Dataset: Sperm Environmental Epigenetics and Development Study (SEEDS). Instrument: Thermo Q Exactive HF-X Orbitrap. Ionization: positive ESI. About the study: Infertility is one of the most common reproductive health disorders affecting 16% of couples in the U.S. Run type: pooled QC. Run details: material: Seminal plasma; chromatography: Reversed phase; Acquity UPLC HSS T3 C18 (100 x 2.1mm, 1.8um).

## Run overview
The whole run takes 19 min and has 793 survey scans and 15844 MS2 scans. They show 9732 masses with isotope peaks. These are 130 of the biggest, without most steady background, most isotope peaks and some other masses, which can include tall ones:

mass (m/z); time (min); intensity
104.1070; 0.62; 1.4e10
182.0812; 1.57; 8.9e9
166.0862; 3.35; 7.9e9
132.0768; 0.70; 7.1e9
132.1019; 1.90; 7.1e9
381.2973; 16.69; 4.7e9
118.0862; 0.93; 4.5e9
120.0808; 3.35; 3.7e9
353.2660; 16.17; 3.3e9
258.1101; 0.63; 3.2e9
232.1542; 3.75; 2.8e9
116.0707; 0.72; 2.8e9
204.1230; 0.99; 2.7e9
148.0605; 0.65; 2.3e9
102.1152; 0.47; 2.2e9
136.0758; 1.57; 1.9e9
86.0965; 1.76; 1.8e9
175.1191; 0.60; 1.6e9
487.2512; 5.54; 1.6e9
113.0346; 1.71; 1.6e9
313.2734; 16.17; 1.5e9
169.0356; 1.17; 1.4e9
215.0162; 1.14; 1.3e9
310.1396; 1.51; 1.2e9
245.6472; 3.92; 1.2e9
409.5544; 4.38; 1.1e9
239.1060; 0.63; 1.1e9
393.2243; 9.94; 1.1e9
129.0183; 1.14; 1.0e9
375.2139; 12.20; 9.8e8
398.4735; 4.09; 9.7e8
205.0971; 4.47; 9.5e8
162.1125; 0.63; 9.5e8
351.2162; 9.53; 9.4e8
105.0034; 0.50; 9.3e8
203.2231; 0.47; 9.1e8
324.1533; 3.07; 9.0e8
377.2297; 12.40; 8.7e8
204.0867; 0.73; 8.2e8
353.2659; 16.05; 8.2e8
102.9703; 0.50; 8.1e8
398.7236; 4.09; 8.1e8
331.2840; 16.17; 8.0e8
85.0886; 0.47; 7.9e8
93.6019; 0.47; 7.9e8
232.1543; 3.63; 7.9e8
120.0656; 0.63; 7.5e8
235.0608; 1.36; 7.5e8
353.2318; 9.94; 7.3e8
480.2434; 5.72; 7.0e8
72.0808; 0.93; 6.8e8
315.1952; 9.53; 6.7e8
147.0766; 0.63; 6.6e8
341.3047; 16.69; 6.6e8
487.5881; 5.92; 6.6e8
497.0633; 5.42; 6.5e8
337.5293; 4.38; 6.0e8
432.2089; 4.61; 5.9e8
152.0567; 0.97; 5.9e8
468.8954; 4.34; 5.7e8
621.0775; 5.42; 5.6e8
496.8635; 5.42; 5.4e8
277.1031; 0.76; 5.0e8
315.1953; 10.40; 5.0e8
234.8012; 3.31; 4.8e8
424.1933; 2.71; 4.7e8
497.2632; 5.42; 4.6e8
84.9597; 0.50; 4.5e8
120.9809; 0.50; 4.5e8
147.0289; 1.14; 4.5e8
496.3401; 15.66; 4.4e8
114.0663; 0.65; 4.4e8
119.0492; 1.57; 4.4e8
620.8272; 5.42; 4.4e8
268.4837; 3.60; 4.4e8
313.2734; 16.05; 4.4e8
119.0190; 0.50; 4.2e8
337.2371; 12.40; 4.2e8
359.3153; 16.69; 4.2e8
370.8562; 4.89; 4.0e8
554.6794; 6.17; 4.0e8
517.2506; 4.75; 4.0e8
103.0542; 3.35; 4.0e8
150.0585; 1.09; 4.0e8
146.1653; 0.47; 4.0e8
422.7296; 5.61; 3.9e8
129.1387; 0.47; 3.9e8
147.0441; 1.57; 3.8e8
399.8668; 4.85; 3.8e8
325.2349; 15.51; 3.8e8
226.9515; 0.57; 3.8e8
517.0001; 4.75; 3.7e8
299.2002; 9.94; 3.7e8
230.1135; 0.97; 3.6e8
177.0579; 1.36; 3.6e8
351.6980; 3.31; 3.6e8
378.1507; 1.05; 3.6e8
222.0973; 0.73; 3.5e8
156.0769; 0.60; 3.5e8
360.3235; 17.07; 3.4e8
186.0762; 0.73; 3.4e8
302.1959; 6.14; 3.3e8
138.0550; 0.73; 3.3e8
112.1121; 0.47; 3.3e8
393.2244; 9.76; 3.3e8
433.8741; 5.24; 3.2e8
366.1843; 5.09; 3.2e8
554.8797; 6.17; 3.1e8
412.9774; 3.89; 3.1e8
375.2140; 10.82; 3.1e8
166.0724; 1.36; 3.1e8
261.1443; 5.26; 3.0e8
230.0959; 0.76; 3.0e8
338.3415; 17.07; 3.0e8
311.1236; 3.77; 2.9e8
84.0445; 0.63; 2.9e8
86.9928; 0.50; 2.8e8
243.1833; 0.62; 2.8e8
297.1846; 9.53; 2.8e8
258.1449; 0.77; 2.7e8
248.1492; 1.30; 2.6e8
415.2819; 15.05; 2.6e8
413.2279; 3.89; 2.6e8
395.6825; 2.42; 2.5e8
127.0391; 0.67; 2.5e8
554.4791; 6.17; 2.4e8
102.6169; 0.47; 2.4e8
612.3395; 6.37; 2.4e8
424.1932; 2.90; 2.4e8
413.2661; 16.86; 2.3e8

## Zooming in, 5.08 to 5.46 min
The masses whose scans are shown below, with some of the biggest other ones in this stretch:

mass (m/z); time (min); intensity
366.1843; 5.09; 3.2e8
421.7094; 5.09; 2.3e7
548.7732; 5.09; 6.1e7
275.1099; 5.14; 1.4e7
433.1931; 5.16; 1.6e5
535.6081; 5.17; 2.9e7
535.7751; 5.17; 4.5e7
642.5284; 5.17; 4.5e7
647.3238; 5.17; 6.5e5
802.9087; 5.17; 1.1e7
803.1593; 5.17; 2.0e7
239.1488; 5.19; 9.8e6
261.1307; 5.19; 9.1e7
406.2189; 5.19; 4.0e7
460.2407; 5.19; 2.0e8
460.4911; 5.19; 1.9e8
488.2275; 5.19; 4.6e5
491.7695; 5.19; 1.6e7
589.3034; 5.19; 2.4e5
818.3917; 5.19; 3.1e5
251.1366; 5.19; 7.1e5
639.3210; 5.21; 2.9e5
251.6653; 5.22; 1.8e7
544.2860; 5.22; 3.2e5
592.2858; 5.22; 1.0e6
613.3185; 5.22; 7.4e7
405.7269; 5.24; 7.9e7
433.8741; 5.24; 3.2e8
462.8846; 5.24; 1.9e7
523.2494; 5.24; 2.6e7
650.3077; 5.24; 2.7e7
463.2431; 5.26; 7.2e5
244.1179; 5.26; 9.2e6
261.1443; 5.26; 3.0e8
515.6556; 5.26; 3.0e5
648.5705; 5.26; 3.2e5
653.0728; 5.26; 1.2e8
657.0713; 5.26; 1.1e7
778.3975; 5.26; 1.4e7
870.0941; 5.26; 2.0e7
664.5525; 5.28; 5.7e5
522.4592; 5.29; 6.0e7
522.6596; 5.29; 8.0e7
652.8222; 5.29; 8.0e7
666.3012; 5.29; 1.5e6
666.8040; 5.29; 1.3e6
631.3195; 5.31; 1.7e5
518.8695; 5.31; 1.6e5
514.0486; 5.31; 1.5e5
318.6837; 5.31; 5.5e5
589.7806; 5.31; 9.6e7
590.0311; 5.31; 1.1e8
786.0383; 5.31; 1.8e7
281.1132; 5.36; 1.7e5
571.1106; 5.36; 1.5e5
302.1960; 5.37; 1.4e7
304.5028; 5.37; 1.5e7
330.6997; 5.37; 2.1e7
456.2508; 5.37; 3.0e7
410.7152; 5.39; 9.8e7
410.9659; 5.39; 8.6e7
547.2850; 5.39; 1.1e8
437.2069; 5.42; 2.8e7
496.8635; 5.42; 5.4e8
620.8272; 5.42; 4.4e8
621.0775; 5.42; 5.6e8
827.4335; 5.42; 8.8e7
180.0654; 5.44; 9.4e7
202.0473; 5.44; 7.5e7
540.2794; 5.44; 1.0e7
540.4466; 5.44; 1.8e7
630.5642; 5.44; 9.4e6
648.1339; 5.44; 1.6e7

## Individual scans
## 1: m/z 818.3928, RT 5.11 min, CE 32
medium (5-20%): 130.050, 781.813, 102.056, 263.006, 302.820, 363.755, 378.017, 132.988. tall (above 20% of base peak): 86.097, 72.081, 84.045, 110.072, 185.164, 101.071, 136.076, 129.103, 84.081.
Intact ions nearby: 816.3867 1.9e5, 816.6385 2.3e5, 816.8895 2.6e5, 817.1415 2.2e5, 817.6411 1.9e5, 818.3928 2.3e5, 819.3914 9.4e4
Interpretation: Small ions: 136.076 C8H10NO+, 130.050 C5H8NO3+, 129.103 C6H13N2O+, 101.071 C4H9N2O+, 86.097 C5H12N+, 84.081 C5H10N+, 84.045 C4H6NO+, 72.081 C4H10N+. Possible markers: 136.076 (tyrosine immonium), 86.097 (leucine or isoleucine immonium), 84.081 (lysine or pipecolate immonium). Formula: undetermined. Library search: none.

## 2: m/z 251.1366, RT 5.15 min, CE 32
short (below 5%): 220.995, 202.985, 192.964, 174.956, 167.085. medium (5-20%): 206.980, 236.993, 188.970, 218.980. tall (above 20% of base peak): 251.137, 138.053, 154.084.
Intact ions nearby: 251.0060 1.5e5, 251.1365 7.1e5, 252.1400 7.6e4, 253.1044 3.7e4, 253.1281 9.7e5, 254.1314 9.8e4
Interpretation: Ion C11H20N2NaO3+, likely [M+Na]+ of C11H20N2O3; structure open. Likely class: Carboxylic acids and derivatives. A better scan would help confirm this.
Peaks:
  138.053 C5H9NNaO2+
  154.084 C6H13NNaO2+ (C5H7NO lost)
  251.137 precursor

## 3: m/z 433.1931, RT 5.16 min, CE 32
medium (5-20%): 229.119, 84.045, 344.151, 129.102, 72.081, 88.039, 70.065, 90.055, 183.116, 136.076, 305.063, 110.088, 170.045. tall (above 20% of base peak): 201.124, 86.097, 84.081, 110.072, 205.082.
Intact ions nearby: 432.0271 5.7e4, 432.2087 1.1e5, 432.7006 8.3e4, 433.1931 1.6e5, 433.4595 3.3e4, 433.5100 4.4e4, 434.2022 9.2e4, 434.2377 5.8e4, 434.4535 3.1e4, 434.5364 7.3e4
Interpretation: Small ions: 136.076 C8H10NO+, 129.102 C6H13N2O+, 90.055 C3H8NO2+, 88.039 C3H6NO2+, 86.097 C5H12N+, 84.081 C5H10N+, 84.045 C4H6NO+, 72.081 C4H10N+, 70.065 C4H8N+. Possible markers: 86.097 (leucine or isoleucine immonium), 84.081 (lysine or pipecolate immonium), 84.045 (glutamate or glutamine fragment). Formula: undetermined. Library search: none. The spectrum may be mixed.

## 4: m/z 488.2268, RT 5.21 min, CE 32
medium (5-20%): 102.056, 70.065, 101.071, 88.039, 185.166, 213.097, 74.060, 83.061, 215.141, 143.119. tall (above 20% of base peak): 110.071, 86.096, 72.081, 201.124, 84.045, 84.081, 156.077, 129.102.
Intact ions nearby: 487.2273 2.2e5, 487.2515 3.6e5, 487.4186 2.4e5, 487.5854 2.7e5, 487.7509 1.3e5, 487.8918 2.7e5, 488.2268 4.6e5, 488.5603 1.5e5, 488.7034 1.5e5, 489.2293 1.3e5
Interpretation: Small ions: 156.077 C6H10N3O2+, 143.119 C7H15N2O+, 129.102 C6H13N2O+, 110.071 C5H8N3+, 102.056 C4H8NO2+, 101.071 C4H9N2O+, 88.039 C3H6NO2+, 86.096 C5H12N+, 84.081 C5H10N+, 84.045 C4H6NO+, 83.061 C4H7N2+, 74.060 C3H8NO+, 72.081 C4H10N+, 70.065 C4H8N+. Possible markers: 110.071 (histidine immonium), 86.096 (leucine or isoleucine immonium), 84.081 (lysine or pipecolate immonium). Formula: undetermined. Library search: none. The spectrum may be mixed.

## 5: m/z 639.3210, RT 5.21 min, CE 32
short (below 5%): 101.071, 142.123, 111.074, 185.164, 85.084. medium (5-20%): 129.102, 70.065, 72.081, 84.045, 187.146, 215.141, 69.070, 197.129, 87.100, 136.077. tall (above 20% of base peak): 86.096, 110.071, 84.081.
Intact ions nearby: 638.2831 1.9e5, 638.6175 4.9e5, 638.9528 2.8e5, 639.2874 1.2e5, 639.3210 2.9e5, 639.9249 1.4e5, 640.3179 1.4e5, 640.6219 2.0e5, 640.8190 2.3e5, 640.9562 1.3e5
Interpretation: Small ions: 110.071 C5H8N3+, 86.096 C5H12N+, 84.081 C5H10N+, 84.045 C4H6NO+, 72.081 C4H10N+, 70.065 C4H8N+, 69.070 C5H9+. Possible markers: 110.071 (histidine immonium), 86.096 (leucine or isoleucine immonium), 84.081 (lysine or pipecolate immonium). Formula: undetermined. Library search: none. The spectrum may be mixed.

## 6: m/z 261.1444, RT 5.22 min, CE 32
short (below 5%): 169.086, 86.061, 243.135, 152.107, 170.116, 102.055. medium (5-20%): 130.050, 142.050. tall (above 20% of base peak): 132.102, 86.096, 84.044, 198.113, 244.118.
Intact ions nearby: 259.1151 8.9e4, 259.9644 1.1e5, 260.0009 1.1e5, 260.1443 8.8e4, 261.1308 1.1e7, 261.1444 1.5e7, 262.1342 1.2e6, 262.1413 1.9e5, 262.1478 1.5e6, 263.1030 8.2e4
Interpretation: gamma-Glutamylleucine, C11H20N2O5, [M+H]+, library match (level 2). SMILES CC(C)CC(N=C(O)CCC(N)C(=O)O)C(=O)O A positional isomer or stereoisomer could give the same spectrum. Class: Organic acids and derivatives / Carboxylic acids and derivatives.
Peaks:
  84.044 C4H6NO+
  86.061 C4H8NO+
  86.096 C5H12N+
  102.055 C4H8NO2+
  130.050 C5H8NO3+
  132.102 C6H14NO2+
  142.050 C6H8NO3+
  152.107 C9H14NO+
  169.086 C9H13O3+ (C2H8N2O2 lost)
  198.113 C10H16NO3+ (CH5NO2 lost)
  243.135 C11H19N2O4+ (H2O lost)
  244.118 C11H18NO5+ (NH3 lost)

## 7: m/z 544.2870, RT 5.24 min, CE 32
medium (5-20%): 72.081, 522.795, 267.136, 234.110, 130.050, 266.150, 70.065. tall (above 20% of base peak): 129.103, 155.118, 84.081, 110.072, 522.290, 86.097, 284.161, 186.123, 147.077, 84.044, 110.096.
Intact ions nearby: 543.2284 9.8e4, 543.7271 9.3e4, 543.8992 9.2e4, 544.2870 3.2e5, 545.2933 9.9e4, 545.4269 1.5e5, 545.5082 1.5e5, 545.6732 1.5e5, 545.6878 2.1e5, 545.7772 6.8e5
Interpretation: Small ions: 155.118 C8H15N2O+, 147.077 C5H11N2O3+, 130.050 C5H8NO3+, 129.103 C6H13N2O+, 86.097 C5H12N+, 84.081 C5H10N+, 84.044 C4H6NO+, 72.081 C4H10N+, 70.065 C4H8N+. Possible markers: 86.097 (leucine or isoleucine immonium), 84.081 (lysine or pipecolate immonium), 84.044 (glutamate or glutamine fragment). Candidate ion formulas, none certain: C25H42N3O10+, score 0.10. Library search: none. The spectrum may be mixed.

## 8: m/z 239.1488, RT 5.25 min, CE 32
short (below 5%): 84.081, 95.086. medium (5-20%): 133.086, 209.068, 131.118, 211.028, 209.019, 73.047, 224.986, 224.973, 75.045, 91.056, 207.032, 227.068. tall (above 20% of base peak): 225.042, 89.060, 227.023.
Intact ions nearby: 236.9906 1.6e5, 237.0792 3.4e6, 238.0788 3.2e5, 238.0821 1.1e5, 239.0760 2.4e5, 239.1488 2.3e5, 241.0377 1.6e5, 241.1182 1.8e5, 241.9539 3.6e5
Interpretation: Likely siloxane background ion. The spectrum may be mixed.

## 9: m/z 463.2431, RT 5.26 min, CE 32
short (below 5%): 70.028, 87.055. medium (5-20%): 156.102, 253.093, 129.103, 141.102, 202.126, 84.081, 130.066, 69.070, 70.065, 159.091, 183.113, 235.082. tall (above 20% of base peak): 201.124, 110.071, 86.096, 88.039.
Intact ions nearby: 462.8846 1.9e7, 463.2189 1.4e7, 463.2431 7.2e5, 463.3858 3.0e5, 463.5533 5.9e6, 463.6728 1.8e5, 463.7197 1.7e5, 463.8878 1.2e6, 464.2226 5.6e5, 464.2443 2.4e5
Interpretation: Small ions: 156.102 C8H14NO2+, 141.102 C7H13N2O+, 129.103 C6H13N2O+, 110.071 C5H8N3+, 88.039 C3H6NO2+, 86.096 C5H12N+, 84.081 C5H10N+, 70.065 C4H8N+, 69.070 C5H9+. Possible markers: 110.071 (histidine immonium), 86.096 (leucine or isoleucine immonium). Formula: undetermined. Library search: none. The spectrum may be mixed.

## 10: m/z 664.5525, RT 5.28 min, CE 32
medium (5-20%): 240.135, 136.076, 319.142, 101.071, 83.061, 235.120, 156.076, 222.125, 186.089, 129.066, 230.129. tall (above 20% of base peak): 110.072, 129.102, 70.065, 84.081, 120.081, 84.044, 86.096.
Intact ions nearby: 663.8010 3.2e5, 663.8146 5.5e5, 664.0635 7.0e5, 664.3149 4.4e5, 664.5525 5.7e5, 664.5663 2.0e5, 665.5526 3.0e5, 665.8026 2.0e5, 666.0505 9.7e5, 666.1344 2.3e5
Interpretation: Small ions: 156.076 C6H10N3O2+, 136.076 C8H10NO+, 129.102 C6H13N2O+, 129.066 C5H9N2O2+, 120.081 C8H10N+, 110.072 C5H8N3+, 101.071 C4H9N2O+, 86.096 C5H12N+, 84.081 C5H10N+, 84.044 C4H6NO+, 83.061 C4H7N2+, 70.065 C4H8N+. Possible markers: 136.076 (tyrosine immonium), 120.081 (phenylalanine immonium), 110.072 (histidine immonium). Formula: undetermined. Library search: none. The spectrum may be mixed.

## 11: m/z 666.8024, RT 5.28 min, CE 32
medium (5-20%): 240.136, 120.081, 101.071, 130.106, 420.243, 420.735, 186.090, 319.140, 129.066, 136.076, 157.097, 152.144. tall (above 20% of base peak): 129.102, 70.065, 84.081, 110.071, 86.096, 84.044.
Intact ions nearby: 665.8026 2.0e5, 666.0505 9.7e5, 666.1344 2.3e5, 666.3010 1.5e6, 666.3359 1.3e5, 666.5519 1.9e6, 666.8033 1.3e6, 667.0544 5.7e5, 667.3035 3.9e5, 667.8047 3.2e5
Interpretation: Small ions: 157.097 C7H13N2O2+, 136.076 C8H10NO+, 129.102 C6H13N2O+, 129.066 C5H9N2O2+, 110.071 C5H8N3+, 101.071 C4H9N2O+, 86.096 C5H12N+, 84.081 C5H10N+, 84.044 C4H6NO+, 70.065 C4H8N+. Possible markers: 110.071 (histidine immonium), 86.096 (leucine or isoleucine immonium), 84.081 (lysine or pipecolate immonium). Formula: undetermined. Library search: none. The spectrum may be mixed.

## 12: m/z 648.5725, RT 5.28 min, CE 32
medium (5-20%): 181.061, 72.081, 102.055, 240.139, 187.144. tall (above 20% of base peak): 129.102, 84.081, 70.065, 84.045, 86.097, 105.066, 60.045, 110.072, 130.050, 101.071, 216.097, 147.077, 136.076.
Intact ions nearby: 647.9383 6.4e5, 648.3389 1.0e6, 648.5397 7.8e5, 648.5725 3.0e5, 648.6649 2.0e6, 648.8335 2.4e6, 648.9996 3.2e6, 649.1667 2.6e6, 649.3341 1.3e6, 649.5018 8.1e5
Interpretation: Small ions: 147.077 C5H11N2O3+, 136.076 C8H10NO+, 130.050 C5H8NO3+, 129.102 C6H13N2O+, 110.072 C5H8N3+, 105.066 C3H9N2O2+, 102.055 C4H8NO2+, 101.071 C4H9N2O+, 86.097 C5H12N+, 84.081 C5H10N+, 84.045 C4H6NO+, 72.081 C4H10N+, 70.065 C4H8N+, 60.045 C2H6NO+. Possible markers: 136.076 (tyrosine immonium), 110.072 (histidine immonium), 86.097 (leucine or isoleucine immonium). Formula: undetermined. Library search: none. The spectrum may be mixed.

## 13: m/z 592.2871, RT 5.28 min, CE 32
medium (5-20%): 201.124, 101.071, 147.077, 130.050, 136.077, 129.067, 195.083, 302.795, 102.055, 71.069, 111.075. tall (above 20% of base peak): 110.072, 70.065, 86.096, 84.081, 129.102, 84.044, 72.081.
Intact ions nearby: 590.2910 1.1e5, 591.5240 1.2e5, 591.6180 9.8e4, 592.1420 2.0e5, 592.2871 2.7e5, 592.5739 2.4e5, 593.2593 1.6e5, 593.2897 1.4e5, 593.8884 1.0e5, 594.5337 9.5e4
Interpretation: Small ions: 147.077 C5H11N2O3+, 130.050 C5H8NO3+, 129.102 C6H13N2O+, 110.072 C5H8N3+, 102.055 C4H8NO2+, 101.071 C4H9N2O+, 86.096 C5H12N+, 84.081 C5H10N+, 84.044 C4H6NO+, 72.081 C4H10N+, 70.065 C4H8N+. Possible markers: 110.072 (histidine immonium), 86.096 (leucine or isoleucine immonium), 84.081 (lysine or pipecolate immonium). Candidate ion formulas, none certain: C29H42N3O10+, score 0.25. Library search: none. The spectrum may be mixed.

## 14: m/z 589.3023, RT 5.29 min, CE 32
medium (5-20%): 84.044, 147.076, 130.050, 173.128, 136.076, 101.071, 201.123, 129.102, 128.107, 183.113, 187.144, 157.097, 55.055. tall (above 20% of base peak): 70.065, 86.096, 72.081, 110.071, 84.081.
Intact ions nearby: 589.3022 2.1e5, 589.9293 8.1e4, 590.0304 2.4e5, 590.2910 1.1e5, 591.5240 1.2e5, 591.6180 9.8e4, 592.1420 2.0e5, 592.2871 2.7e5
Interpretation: Tentative composition C33H41N4O6+. This spectrum alone may not be enough to confirm it. The spectrum may be mixed.
Peaks:
  55.055 C4H7+
  70.065 C4H8N+
  72.081 C4H10N+
  84.044 C4H6NO+
  84.081 C5H10N+
  86.096 C5H12N+
  101.071 C4H9N2O+
  110.071 C5H8N3+
  128.107 C7H14NO+
  129.102 C6H13N2O+
  130.050 C5H8NO3+
  136.076 C8H10NO+
  147.076 C5H11N2O3+
  157.097 C7H13N2O2+
  173.128 C8H17N2O2+
  183.113 C9H15N2O2+
  187.144 C9H19N2O2+
  201.123 C9H17N2O3+
Candidates for C33H40N4O6 [M+H]+, with the chance of each:
  C=CC1=C(C)C(=O)NC1Cc1[nH]c(Cc2[nH]c3c(c2C)C(=O)CC3=C2NC(C(=O)O)C(C)C2CCC(=O)O)c(CC)c1C: 0.24
  C=CC1=C(C)C(=O)NC1Cc1[nH]c(Cc2[nH]c3c(c2C)C(=O)CC3=C2NC(CC(=O)O)C(C)C2CC(=O)O)c(CC)c1C: 0.06
  CC=C1C(Cc2[nH]c(Cc3[nH]c(CC4=NC(=O)C(CC)=C4C)c(C)c3CCC(=O)O)c(CCC(=O)O)c2C)=NC(=O)C1C: 0.04
  none of these: 0.66

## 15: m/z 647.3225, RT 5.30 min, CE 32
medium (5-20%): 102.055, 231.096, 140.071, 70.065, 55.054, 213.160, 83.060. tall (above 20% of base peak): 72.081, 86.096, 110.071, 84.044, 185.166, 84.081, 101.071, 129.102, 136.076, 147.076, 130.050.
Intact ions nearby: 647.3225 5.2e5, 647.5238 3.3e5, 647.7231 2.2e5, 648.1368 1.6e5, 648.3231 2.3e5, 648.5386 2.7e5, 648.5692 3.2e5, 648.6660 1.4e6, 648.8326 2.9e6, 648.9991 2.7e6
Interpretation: Small ions: 147.076 C5H11N2O3+, 140.071 C7H10NO2+, 136.076 C8H10NO+, 130.050 C5H8NO3+, 129.102 C6H13N2O+, 110.071 C5H8N3+, 102.055 C4H8NO2+, 101.071 C4H9N2O+, 86.096 C5H12N+, 84.081 C5H10N+, 84.044 C4H6NO+, 83.060 C4H7N2+, 72.081 C4H10N+, 70.065 C4H8N+, 55.054 C4H7+. Possible markers: 136.076 (tyrosine immonium), 110.071 (histidine immonium), 86.096 (leucine or isoleucine immonium). Candidate ion formulas, none certain: C39H43N4O5+, score 0.12. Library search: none. The spectrum may be mixed.

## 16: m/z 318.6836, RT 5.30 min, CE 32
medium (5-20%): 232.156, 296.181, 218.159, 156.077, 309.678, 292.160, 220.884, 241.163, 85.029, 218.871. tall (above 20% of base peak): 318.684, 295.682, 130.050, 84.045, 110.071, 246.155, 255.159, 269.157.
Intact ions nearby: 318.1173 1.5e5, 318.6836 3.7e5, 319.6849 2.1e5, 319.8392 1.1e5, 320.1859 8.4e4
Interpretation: Small ions: 110.071 C5H8N3+, 85.029 C4H5O2+, 84.045 C4H6NO+. Possible markers: 110.071 (histidine immonium), 84.045 (glutamate or glutamine fragment). Formula: undetermined. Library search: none.

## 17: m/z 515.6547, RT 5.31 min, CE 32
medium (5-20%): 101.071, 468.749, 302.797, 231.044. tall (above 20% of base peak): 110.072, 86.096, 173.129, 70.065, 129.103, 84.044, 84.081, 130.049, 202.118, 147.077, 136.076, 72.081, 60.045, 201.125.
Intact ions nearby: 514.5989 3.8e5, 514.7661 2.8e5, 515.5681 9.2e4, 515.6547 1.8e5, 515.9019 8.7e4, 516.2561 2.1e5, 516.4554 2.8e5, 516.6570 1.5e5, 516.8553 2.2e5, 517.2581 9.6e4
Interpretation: Small ions: 173.129 C8H17N2O2+, 136.076 C8H10NO+, 129.103 C6H13N2O+, 110.072 C5H8N3+, 101.071 C4H9N2O+, 86.096 C5H12N+, 84.081 C5H10N+, 84.044 C4H6NO+, 72.081 C4H10N+, 70.065 C4H8N+, 60.045 C2H6NO+. Possible markers: 136.076 (tyrosine immonium), 110.072 (histidine immonium), 86.096 (leucine or isoleucine immonium). Formula: undetermined. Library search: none. The spectrum may be mixed.

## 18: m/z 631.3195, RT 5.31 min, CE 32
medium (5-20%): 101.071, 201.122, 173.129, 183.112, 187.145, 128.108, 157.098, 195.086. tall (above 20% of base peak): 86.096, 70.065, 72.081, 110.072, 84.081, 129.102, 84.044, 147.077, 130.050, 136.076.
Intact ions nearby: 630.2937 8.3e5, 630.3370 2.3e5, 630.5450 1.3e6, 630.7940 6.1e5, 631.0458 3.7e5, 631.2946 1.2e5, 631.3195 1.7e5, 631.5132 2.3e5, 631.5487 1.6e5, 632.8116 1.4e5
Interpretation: Small ions: 147.077 C5H11N2O3+, 136.076 C8H10NO+, 130.050 C5H8NO3+, 129.102 C6H13N2O+, 110.072 C5H8N3+, 101.071 C4H9N2O+, 86.096 C5H12N+, 84.081 C5H10N+, 84.044 C4H6NO+, 72.081 C4H10N+, 70.065 C4H8N+. Possible markers: 136.076 (tyrosine immonium), 110.072 (histidine immonium), 86.096 (leucine or isoleucine immonium). Formula: undetermined. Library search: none. The spectrum may be mixed.

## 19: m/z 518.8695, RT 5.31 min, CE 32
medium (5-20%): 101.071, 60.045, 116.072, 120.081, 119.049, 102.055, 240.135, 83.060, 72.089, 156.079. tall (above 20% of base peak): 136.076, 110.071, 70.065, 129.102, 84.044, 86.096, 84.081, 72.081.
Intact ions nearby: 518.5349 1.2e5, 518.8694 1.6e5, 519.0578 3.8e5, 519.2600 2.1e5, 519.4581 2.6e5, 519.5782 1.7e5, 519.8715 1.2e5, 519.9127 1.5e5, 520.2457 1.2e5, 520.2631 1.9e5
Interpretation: Small ions: 136.076 C8H10NO+, 129.102 C6H13N2O+, 120.081 C8H10N+, 110.071 C5H8N3+, 102.055 C4H8NO2+, 101.071 C4H9N2O+, 86.096 C5H12N+, 84.081 C5H10N+, 84.044 C4H6NO+, 83.060 C4H7N2+, 72.081 C4H10N+, 70.065 C4H8N+, 60.045 C2H6NO+. Possible markers: 136.076 (tyrosine immonium), 110.071 (histidine immonium), 86.096 (leucine or isoleucine immonium). Formula: undetermined. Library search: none. The spectrum may be mixed.

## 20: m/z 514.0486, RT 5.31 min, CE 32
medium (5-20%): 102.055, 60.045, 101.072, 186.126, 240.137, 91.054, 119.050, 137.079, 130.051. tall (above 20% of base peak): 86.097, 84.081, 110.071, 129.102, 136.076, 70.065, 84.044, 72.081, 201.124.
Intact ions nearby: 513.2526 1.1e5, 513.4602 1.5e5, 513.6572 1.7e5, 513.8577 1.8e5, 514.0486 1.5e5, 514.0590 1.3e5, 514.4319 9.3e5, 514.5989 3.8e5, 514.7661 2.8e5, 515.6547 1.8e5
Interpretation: Small ions: 136.076 C8H10NO+, 129.102 C6H13N2O+, 110.071 C5H8N3+, 102.055 C4H8NO2+, 91.054 C7H7+, 86.097 C5H12N+, 84.081 C5H10N+, 84.044 C4H6NO+, 72.081 C4H10N+, 70.065 C4H8N+. Possible markers: 136.076 (tyrosine immonium), 110.071 (histidine immonium), 86.097 (leucine or isoleucine immonium). Formula: undetermined. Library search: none. The spectrum may be mixed.

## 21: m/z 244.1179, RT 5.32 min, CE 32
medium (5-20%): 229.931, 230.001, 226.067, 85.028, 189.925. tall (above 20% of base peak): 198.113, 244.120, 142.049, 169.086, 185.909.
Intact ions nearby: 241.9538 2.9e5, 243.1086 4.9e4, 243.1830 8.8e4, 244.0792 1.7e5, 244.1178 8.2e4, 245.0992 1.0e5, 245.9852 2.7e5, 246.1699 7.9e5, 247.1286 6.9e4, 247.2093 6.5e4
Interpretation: Elutes with scan 6, and together they fit one molecule, C11H20N2O5, as [M+H]+ there and [M+H-NH3]+ here. Going by this scan only: Mass differences fit CH2O2 to 198.113, C2H5NO2 to 169.086. Small ions: 85.028 C4H5O2+. Formula: undetermined. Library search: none. The spectrum may be mixed.

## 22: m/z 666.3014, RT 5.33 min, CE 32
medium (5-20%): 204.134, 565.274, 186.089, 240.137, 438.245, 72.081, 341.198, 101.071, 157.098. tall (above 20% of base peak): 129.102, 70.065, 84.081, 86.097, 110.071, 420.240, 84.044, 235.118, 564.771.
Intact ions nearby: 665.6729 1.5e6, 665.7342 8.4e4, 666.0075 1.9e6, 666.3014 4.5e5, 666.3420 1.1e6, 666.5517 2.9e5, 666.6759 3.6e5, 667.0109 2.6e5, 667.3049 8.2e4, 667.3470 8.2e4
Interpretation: Small ions: 157.098 C7H13N2O2+, 129.102 C6H13N2O+, 110.071 C5H8N3+, 101.071 C4H9N2O+, 86.097 C5H12N+, 84.081 C5H10N+, 84.044 C4H6NO+, 72.081 C4H10N+, 70.065 C4H8N+. Possible markers: 110.071 (histidine immonium), 86.097 (leucine or isoleucine immonium), 84.081 (lysine or pipecolate immonium). Formula: undetermined. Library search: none. The spectrum may be mixed.

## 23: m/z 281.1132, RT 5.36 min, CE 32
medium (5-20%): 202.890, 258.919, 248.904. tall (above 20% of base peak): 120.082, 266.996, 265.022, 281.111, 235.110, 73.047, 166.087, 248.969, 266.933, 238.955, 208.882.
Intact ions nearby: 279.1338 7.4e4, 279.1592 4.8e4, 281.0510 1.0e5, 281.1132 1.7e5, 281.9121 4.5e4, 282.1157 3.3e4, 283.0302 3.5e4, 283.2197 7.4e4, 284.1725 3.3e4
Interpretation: Tentatively Asp-Phe, NC(CC(=O)O)C(=O)NC(Cc1ccccc1)C(=O)O or a related isomer (C13H16N2O5, [M+H]+).

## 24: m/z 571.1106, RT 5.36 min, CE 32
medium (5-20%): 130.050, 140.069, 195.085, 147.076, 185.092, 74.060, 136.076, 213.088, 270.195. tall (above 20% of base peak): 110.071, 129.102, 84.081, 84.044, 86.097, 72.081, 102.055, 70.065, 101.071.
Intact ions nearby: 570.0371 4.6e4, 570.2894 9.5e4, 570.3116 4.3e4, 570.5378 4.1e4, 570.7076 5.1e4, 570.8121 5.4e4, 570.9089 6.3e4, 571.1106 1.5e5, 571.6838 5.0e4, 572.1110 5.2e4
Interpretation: Small ions: 147.076 C5H11N2O3+, 136.076 C8H10NO+, 130.050 C5H8NO3+, 129.102 C6H13N2O+, 110.071 C5H8N3+, 102.055 C4H8NO2+, 101.071 C4H9N2O+, 86.097 C5H12N+, 84.081 C5H10N+, 84.044 C4H6NO+, 74.060 C3H8NO+, 72.081 C4H10N+, 70.065 C4H8N+. Possible markers: 110.071 (histidine immonium), 86.097 (leucine or isoleucine immonium), 84.081 (lysine or pipecolate immonium). Formula: undetermined. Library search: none. The spectrum may be mixed.

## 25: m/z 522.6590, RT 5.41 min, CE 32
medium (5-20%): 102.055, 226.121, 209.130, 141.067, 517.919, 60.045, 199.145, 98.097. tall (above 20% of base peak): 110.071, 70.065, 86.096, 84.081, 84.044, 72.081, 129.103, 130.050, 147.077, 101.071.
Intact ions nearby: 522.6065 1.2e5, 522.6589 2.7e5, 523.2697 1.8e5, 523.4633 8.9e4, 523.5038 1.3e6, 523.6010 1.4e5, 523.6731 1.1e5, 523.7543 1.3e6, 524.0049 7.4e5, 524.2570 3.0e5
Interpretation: Small ions: 147.077 C5H11N2O3+, 130.050 C5H8NO3+, 129.103 C6H13N2O+, 110.071 C5H8N3+, 102.055 C4H8NO2+, 101.071 C4H9N2O+, 98.097 C6H12N+, 86.096 C5H12N+, 84.081 C5H10N+, 84.044 C4H6NO+, 72.081 C4H10N+, 70.065 C4H8N+, 60.045 C2H6NO+. Possible markers: 110.071 (histidine immonium), 86.096 (leucine or isoleucine immonium), 84.081 (lysine or pipecolate immonium). Formula: undetermined. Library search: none. The spectrum may be mixed.

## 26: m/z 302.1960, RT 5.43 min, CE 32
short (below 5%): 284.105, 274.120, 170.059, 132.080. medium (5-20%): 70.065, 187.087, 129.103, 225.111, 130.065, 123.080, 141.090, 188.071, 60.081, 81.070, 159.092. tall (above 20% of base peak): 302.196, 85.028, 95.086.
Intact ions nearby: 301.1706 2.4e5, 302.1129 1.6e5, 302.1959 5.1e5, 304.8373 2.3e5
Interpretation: Level 3: CAR 8:1;O | C15H27NO5 | [M+H]+.
Peaks:
  60.081 C3H10N+
  70.065 C4H8N+
  81.070 C6H9+
  85.028 C4H5O2+
  95.086 C7H11+
  123.080 C8H11O+
  130.065 C9H8N+
  132.080 C9H10N+
  302.196 precursor

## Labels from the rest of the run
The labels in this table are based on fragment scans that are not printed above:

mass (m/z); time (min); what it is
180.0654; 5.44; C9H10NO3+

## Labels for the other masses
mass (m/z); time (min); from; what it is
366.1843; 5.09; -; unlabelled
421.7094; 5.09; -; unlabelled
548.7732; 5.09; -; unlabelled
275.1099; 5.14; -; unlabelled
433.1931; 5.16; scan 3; unlabelled
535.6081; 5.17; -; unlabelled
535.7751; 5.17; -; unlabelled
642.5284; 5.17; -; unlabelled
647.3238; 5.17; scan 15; unlabelled
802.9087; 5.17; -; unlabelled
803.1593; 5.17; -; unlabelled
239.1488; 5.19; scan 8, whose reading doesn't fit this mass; unlabelled
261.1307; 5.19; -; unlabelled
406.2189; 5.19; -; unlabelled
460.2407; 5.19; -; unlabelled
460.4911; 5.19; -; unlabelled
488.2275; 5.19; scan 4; unlabelled
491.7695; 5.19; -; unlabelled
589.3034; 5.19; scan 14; tentatively C33H41N4O6+ (the spectrum may be mixed)
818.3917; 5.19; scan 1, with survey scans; probably an isotope peak of 817.8912
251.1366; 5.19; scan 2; probably C11H20N2O3 [M+Na]+
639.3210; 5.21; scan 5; unlabelled
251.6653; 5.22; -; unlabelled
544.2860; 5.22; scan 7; unlabelled
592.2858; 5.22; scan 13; unlabelled
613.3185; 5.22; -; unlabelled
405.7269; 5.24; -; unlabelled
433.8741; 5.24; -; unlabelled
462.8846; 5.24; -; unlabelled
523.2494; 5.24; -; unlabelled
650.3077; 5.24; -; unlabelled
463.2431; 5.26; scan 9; unlabelled
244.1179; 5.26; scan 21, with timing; probably [M+H-NH3]+ of the molecule that gives 261.1443 (putatively gamma-Glutamylleucine or an isomer)
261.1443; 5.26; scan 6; putatively gamma-Glutamylleucine or an isomer, C11H20N2O5 [M+H]+
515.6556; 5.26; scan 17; unlabelled
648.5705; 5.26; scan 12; unlabelled
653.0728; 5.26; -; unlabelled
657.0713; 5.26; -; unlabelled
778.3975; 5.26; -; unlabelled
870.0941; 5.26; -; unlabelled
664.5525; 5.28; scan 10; unlabelled
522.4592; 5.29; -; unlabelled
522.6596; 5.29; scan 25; unlabelled
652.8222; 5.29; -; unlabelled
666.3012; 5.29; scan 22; unlabelled
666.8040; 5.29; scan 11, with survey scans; probably an isotope peak of 666.3012
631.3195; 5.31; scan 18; unlabelled
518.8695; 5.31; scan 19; unlabelled
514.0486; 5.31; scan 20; unlabelled
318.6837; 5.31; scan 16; unlabelled
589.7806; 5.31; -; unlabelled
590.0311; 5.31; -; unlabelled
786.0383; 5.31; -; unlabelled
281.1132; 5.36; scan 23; tentatively Asp-Phe or an isomer, C13H16N2O5 [M+H]+
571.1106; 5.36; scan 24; unlabelled
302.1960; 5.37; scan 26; CAR 8:1;O, C15H27NO5 [M+H]+
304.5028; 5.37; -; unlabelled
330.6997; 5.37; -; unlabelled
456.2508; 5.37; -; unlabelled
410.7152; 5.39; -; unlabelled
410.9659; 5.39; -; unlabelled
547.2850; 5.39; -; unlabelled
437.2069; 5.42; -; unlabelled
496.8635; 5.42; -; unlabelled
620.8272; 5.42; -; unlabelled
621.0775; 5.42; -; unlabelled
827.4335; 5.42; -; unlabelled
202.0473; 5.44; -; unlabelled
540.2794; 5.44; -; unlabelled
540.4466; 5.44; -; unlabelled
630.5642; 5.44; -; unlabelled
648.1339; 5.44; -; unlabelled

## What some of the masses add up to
- At 5.26 min, 2 masses probably come from one molecule, putatively gamma-Glutamylleucine or an isomer (C11H20N2O5): 261.1443 [M+H]+ and 244.1179 [M+H-NH3]+.